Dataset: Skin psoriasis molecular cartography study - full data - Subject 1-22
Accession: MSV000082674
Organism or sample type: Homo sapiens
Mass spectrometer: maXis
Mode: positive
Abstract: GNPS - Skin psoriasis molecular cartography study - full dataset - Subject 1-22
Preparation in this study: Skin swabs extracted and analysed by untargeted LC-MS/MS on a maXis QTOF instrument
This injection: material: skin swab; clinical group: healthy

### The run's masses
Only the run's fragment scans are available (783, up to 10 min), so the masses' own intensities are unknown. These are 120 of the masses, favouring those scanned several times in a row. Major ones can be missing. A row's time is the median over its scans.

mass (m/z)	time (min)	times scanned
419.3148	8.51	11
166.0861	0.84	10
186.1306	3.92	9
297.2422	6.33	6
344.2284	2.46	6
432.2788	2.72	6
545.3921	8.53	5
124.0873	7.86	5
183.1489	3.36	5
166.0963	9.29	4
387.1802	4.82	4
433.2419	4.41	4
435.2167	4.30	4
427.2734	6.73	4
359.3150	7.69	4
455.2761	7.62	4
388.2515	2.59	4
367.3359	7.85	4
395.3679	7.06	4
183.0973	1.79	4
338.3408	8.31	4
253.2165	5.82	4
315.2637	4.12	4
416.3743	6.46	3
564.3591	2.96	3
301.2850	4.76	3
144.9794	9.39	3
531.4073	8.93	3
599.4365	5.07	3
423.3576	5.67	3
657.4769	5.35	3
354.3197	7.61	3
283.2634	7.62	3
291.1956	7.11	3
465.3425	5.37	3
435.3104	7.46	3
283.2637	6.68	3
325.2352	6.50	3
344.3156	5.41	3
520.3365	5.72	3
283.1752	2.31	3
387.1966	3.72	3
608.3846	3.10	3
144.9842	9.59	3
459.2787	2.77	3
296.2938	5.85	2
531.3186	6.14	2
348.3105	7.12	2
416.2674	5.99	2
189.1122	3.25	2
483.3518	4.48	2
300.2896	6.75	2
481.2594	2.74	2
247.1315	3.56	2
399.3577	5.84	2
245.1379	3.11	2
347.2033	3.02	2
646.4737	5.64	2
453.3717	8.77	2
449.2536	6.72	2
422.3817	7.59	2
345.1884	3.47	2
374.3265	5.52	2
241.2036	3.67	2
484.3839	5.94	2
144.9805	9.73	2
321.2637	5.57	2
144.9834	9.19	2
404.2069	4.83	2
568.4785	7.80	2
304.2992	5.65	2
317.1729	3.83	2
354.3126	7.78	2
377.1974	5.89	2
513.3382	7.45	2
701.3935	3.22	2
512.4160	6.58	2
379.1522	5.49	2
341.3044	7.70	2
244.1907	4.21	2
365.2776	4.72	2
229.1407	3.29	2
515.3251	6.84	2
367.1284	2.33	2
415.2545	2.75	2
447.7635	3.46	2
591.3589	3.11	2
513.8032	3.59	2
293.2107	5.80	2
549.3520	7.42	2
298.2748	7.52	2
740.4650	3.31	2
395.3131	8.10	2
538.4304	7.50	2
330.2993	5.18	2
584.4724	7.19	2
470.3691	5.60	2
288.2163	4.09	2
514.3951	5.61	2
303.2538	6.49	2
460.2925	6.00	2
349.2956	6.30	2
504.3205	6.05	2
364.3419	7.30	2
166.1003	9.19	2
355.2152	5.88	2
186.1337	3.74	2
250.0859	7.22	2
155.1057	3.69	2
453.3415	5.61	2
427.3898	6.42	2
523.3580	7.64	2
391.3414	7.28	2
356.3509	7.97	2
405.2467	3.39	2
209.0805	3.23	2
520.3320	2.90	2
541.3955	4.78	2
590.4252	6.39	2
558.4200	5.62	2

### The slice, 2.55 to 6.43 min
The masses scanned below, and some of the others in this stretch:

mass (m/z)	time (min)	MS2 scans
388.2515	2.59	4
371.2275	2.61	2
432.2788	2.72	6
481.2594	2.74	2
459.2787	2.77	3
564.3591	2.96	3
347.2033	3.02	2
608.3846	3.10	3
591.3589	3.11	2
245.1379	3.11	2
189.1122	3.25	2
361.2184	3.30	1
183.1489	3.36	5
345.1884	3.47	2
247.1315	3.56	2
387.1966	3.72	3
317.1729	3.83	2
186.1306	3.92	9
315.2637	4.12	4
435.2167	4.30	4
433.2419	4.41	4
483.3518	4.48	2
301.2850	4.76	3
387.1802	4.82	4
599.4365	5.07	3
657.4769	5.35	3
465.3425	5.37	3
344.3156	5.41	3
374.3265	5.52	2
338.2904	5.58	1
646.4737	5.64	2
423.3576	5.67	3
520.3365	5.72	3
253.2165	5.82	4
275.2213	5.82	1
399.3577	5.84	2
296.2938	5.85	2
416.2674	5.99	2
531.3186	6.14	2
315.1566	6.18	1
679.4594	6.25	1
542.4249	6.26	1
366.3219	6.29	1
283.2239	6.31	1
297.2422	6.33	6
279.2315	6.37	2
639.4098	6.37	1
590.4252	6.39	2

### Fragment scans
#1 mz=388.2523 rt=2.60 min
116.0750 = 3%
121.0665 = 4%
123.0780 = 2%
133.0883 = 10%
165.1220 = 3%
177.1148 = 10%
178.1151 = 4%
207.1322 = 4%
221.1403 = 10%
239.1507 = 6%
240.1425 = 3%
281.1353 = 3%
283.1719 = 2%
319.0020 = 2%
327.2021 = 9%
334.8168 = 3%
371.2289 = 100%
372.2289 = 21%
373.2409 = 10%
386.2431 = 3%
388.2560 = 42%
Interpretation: [M+NH4]+ of C16H34O9, probably Octaethylene glycol, OCCOCCOCCOCCOCCOCCOCCOCCO. Confidence 0.84. Class: Organooxygen compounds. A better scan would help confirm this.
Fragment ions:
388.2560 = C16H38NO9+ precursor
371.2289 = C16H35O9+ loss of NH3
327.2021 = C14H31O8+ (*OCCOCCOCCOCCOCCOCCOCCO)
Chance of each structure for C16H34O9 [M+NH4]+:
0.84 Octaethylene glycol, OCCOCCOCCOCCOCCOCCOCCOCCO
0.16 none of these

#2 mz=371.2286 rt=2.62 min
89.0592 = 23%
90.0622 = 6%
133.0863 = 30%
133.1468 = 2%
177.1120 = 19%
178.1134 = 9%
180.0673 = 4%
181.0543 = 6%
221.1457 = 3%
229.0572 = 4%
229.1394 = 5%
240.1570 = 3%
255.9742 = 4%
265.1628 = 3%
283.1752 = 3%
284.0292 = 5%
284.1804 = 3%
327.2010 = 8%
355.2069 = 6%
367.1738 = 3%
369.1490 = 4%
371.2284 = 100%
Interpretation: Appears at about the same time as scan 1, and the two masses fit one molecule, C16H34O9, as [M+NH4]+ there and [M+H]+ here. That would make the ion C16H35O9+.
Fragment ions:
371.2284 = C16H35O9+ precursor
327.2010 = C14H31O8+ loss of C2H4O
283.1752 = C12H27O7+ loss of C4H8O2
265.1628 = C12H25O6+ loss of C4H10O3
177.1120 = C8H17O4+ loss of C8H18O5
133.0863 = C6H13O3+
89.0592 = C4H9O2+

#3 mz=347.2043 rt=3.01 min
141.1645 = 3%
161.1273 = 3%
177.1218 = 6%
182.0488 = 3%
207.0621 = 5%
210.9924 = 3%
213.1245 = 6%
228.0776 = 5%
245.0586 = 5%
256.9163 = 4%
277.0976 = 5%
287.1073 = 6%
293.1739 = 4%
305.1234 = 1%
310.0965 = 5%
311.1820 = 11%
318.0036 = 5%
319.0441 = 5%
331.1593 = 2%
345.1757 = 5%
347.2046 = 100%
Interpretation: Precursor loses 2 H2O to 311.1820, 3 H2O to 293.1739. Small ions: 141.1645 C10H21+. No formula scored well. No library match.

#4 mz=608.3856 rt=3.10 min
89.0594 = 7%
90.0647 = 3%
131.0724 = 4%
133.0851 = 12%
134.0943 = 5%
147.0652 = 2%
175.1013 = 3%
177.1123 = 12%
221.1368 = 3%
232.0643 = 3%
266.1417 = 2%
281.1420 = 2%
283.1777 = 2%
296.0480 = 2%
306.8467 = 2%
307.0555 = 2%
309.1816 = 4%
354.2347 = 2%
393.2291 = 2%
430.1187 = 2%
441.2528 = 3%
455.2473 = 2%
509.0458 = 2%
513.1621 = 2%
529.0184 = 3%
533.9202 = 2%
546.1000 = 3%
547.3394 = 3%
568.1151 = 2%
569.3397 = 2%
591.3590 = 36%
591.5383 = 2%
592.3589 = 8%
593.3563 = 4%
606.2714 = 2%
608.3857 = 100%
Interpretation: C26H54O14, seen as [M+NH4]+; assigned to HO-PEG13-OH, OCCOCCOCCOCCOCCOCCOCCOCCOCCOCCOCCOCCOCCO. Confidence 1.00. Class: Organooxygen compounds.
Fragment ions:
608.3857 = C26H58NO14+ precursor
591.3590 = C26H55O14+ loss of NH3
232.0643 = C5H14NO9+
221.1368 = C10H21O5+ (*CCOCCOCCOCCOCCO)
177.1123 = C8H17O4+ (*CCOCCOCCOCCO)
147.0652 = C6H11O4+
133.0851 = C6H13O3+ (*CCOCCOCCO)
89.0594 = C4H9O2+ (*CCOCCO)
Chance of each structure for C26H54O14 [M+NH4]+:
1.00 HO-PEG13-OH, OCCOCCOCCOCCOCCOCCOCCOCCOCCOCCOCCOCCOCCO
0.00 none of these

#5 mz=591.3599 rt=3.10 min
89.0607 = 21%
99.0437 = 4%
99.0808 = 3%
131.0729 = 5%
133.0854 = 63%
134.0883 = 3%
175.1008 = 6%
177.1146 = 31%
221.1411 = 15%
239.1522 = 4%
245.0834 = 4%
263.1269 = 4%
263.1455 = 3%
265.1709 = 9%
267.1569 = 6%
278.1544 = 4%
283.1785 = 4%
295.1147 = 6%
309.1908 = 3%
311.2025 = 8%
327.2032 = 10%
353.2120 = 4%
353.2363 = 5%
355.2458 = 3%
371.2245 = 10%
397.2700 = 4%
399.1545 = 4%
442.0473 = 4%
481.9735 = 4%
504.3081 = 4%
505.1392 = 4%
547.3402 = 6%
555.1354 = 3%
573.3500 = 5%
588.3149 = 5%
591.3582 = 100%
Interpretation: Elutes with scan 4, and the two masses fit one molecule, C26H54O14, as [M+NH4]+ there and [M+H]+ here. [M+H]+ of C26H54O14, probably HO-PEG13-OH, OCCOCCOCCOCCOCCOCCOCCOCCOCCOCCOCCOCCOCCO. Confidence 0.78. Class: Organooxygen compounds. A better scan would help confirm this.
Fragment ions:
591.3582 = C26H55O14+ precursor
573.3500 = C26H53O13+ loss of H2O
371.2245 = C16H35O9+ (*OCCOCCOCCOCCOCCOCCOCCOCCO)
327.2032 = C14H31O8+ (*OCCOCCOCCOCCOCCOCCOCCO)
311.2025 = C21H27O2+
309.1908 = C14H29O7+ (*CCOCCOCCOCCOCCOCCOCCO)
267.1569 = C15H23O4+
263.1269 = C15H19O4+
133.0854 = C6H13O3+ (*CCOCCOCCO)
99.0808 = C6H11O+
99.0437 = C5H7O2+
89.0607 = C4H9O2+ (*CCOCCO)
Chance of each structure for C26H54O14 [M+H]+:
0.78 HO-PEG13-OH, OCCOCCOCCOCCOCCOCCOCCOCCOCCOCCOCCOCCOCCO
0.22 none of these

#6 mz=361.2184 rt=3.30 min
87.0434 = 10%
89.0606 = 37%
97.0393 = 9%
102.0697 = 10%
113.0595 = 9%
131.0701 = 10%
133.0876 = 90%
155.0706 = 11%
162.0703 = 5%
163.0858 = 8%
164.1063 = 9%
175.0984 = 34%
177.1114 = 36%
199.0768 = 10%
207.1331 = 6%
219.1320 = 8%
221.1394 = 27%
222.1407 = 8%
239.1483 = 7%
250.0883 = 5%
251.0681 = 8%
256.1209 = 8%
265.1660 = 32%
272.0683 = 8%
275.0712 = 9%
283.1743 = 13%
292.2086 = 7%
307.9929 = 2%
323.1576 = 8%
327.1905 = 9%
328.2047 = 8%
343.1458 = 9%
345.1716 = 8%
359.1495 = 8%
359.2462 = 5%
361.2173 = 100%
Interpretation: Small ions: 97.0393 C4H5N2O+, 89.0606 C4H9O2+, 87.0434 C4H7O2+. Often a marker: 89.0606 (polyethylene glycol unit); isomers are possible. Formula candidates: C14H29N6O5+, score 0.08. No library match.

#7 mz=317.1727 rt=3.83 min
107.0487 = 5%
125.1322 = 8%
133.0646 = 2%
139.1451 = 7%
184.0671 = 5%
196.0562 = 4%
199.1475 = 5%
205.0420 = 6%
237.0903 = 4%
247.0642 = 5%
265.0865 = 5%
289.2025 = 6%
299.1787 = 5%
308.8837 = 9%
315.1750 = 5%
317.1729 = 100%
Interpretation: Ion formula probably C19H25O4+. A better scan would help confirm this.

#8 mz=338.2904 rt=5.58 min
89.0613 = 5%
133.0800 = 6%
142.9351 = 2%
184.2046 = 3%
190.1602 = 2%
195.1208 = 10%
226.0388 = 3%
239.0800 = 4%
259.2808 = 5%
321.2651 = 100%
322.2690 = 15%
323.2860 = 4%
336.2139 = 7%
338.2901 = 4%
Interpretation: The ion is C17H40NO5+. This ion alone may not settle the call. Confidence 0.91.
Fragment ions:
338.2901 = C17H40NO5+ precursor
321.2651 = C17H37O5+ loss of NH3

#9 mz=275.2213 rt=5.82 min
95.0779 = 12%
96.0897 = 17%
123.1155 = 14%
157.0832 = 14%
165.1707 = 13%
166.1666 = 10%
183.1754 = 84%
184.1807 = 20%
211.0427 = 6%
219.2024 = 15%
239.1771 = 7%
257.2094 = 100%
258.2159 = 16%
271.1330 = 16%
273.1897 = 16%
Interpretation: [M+H]+ of MG 12:0, C15H30O4. Confidence 1.00.
Fragment ions:
257.2094 = C15H29O3+ loss of H2O
183.1754 = C12H23O+ loss of C3H8O3
123.1155 = C9H15+

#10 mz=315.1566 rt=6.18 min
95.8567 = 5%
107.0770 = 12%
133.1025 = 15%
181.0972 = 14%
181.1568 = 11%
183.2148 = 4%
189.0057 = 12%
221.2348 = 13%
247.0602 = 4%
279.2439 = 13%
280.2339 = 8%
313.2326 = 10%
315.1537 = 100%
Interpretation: Ion formula probably C17H24NaO4+. This ion alone may not settle the call.

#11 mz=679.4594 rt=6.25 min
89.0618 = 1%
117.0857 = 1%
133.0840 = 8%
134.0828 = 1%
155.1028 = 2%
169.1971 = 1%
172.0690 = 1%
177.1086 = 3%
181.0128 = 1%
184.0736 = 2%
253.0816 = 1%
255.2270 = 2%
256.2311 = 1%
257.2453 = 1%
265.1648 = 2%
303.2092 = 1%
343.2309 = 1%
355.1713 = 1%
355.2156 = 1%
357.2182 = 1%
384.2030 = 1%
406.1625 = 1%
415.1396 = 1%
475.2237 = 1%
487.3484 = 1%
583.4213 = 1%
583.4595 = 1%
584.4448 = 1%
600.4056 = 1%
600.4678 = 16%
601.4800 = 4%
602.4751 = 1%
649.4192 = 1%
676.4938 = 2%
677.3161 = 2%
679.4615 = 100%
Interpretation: The ion is C33H68NaO12+. This ion alone may not settle the call.

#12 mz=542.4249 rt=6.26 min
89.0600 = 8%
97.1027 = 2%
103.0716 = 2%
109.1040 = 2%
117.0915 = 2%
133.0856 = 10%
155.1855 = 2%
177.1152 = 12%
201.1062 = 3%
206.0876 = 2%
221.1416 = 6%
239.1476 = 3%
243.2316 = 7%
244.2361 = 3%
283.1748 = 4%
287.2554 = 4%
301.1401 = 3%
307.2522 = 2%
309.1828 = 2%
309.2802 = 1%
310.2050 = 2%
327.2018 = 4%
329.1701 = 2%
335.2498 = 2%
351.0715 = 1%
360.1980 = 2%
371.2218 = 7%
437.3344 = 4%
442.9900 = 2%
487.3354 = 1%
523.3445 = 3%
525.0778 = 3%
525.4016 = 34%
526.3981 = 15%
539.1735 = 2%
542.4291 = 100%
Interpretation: The ion is C27H60NO9+. Confidence 0.99. Class: Organooxygen compounds.
Fragment ions:
542.4291 = C27H60NO9+ precursor
526.3981 = C26H56NO9+ loss of CH4
525.4016 = C27H57O9+ loss of NH3
327.2018 = C14H31O8+
283.1748 = C12H27O7+
243.2316 = C15H31O2+
239.1476 = C10H23O6+
221.1416 = C13H19NO2+•
177.1152 = C11H15NO+•
133.0856 = C6H13O3+
117.0915 = C6H13O2+
89.0600 = C4H9O2+

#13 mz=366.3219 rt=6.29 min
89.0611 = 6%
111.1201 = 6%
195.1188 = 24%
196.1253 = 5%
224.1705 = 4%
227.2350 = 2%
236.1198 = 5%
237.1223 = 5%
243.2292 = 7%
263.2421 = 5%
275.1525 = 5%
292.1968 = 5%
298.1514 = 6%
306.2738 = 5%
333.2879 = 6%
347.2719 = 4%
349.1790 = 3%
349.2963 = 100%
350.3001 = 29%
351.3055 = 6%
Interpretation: Ion formula probably C19H44NO5+. This ion alone may not settle the call. Confidence 0.83.
Fragment ions:
349.2963 = C19H41O5+ loss of NH3

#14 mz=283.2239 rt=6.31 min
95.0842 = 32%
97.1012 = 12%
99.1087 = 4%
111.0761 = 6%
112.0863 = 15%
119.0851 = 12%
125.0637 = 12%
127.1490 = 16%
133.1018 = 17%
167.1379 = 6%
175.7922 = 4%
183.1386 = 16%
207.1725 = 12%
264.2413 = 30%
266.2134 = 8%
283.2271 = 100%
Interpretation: Small ions: 127.1490 C9H19+. No formula scored well. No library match.

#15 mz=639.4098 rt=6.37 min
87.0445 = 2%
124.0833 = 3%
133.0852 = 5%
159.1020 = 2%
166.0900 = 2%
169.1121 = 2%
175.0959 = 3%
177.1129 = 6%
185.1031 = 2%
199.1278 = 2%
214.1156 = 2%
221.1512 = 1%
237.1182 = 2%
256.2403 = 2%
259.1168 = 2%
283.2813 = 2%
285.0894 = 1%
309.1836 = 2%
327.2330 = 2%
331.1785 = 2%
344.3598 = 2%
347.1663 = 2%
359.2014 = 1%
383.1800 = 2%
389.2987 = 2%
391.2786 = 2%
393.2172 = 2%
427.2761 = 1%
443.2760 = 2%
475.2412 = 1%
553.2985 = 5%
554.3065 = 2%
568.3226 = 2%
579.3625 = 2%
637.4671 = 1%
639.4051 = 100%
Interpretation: Tentatively Nonoxynol-9, CCCCCCCCCc1ccc(OCCOCCOCCOCCOCCOCCOCCOCCOCCO)cc1 or a related isomer (C33H60O10, [M+Na]+). This ion alone may not settle the call. Confidence 0.60.
Fragment ions:
639.4051 = C33H60NaO10+ precursor
568.3226 = C28H49NaO10+•
554.3065 = C27H47NaO10+•
553.2985 = C27H46NaO10+ loss of C6H14
391.2786 = C22H40NaO4+
359.2014 = C16H32NaO7+
327.2330 = C22H31O2+
221.1512 = C12H22NaO2+
177.1129 = C8H17O4+
175.0959 = C8H15O4+
159.1020 = C8H15O3+
133.0852 = C6H13O3+
87.0445 = C4H7O2+

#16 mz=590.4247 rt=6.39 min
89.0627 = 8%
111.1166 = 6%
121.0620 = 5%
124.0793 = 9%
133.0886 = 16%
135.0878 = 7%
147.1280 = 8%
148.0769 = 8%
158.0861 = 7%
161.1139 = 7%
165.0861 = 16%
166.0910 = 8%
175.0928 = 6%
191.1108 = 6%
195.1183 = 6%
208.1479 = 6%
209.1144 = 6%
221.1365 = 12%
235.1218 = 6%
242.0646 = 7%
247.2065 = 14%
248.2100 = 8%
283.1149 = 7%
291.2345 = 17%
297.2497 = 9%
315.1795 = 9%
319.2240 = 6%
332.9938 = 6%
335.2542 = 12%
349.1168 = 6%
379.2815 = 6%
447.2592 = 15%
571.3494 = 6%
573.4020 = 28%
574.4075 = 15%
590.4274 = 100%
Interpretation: The ion is C31H60NO9+. A better scan would help confirm this.

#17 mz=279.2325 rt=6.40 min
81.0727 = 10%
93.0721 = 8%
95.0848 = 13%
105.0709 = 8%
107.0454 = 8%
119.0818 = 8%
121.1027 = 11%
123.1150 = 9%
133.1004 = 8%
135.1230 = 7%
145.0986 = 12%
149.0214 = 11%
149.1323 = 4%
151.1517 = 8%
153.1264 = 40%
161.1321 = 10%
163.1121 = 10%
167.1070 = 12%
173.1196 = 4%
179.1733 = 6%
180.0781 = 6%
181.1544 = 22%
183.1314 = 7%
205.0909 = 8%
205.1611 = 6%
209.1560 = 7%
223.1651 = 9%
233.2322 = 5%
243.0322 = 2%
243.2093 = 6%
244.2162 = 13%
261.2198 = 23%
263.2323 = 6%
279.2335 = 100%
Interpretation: The ion is C18H31O2+.

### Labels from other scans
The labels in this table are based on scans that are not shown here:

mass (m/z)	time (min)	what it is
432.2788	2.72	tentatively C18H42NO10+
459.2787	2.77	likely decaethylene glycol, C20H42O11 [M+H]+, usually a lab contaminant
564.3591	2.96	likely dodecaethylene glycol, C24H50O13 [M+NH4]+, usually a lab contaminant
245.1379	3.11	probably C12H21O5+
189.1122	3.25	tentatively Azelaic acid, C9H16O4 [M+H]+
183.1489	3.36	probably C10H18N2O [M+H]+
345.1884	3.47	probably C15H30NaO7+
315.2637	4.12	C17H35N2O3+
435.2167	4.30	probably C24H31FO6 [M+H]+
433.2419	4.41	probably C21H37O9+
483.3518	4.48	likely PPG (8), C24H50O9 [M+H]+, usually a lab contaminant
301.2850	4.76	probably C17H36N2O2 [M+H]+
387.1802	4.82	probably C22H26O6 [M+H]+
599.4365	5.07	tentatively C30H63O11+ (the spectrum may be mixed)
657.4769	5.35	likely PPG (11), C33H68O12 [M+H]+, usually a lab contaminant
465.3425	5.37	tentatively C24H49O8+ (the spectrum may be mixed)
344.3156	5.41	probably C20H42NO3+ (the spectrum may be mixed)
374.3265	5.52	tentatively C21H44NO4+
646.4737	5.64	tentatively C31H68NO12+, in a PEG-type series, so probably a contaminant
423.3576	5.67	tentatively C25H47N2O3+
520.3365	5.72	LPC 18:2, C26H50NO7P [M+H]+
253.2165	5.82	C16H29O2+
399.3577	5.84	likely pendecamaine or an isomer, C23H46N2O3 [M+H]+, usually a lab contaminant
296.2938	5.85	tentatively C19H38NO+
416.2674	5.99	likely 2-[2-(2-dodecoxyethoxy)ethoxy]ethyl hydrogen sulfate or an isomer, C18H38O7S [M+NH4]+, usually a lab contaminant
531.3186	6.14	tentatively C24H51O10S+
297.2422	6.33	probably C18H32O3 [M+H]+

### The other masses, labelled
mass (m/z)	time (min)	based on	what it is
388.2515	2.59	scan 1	likely Octaethylene glycol, C16H34O9 [M+NH4]+, usually a lab contaminant
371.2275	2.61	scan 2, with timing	probably [M+H]+ of the molecule that gives 388.2515 (likely Octaethylene glycol), usually a lab contaminant
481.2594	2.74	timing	probably [M+Na]+ of the molecule that gives 459.2787 (likely decaethylene glycol), usually a lab contaminant
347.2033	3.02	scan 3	not assigned
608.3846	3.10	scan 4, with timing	probably [M+NH4]+ of the molecule that gives 591.3589 (likely HO-PEG13-OH), usually a lab contaminant
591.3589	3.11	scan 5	likely HO-PEG13-OH, C26H54O14 [M+H]+, usually a lab contaminant
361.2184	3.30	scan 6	not assigned
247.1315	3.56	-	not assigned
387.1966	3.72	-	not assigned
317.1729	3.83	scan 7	tentatively C19H25O4+
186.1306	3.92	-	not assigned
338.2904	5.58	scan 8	probably C17H40NO5+
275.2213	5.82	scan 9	MG 12:0, C15H30O4 [M+H]+
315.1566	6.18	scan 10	tentatively C17H24NaO4+
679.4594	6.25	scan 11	probably C33H68NaO12+
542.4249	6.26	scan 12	C27H60NO9+
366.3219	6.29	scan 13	tentatively C19H44NO5+
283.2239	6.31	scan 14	not assigned
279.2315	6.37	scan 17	probably C18H31O2+
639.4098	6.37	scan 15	tentatively Nonoxynol-9 or an isomer, C33H60O10 [M+Na]+, usually a lab contaminant
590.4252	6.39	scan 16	probably C31H60NO9+

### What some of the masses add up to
- At 2.59 min, 2 masses probably come from one molecule, likely Octaethylene glycol (C16H34O9), usually a lab contaminant: 388.2515 [M+NH4]+ and 371.2275 [M+H]+.
- At 2.77 min, 2 masses probably come from one molecule, likely decaethylene glycol (C20H42O11), usually a lab contaminant: 459.2787 [M+H]+ and 481.2594 [M+Na]+.
- At 3.11 min, 2 masses probably come from one molecule, likely HO-PEG13-OH (C26H54O14), usually a lab contaminant: 591.3589 [M+H]+ and 608.3846 [M+NH4]+.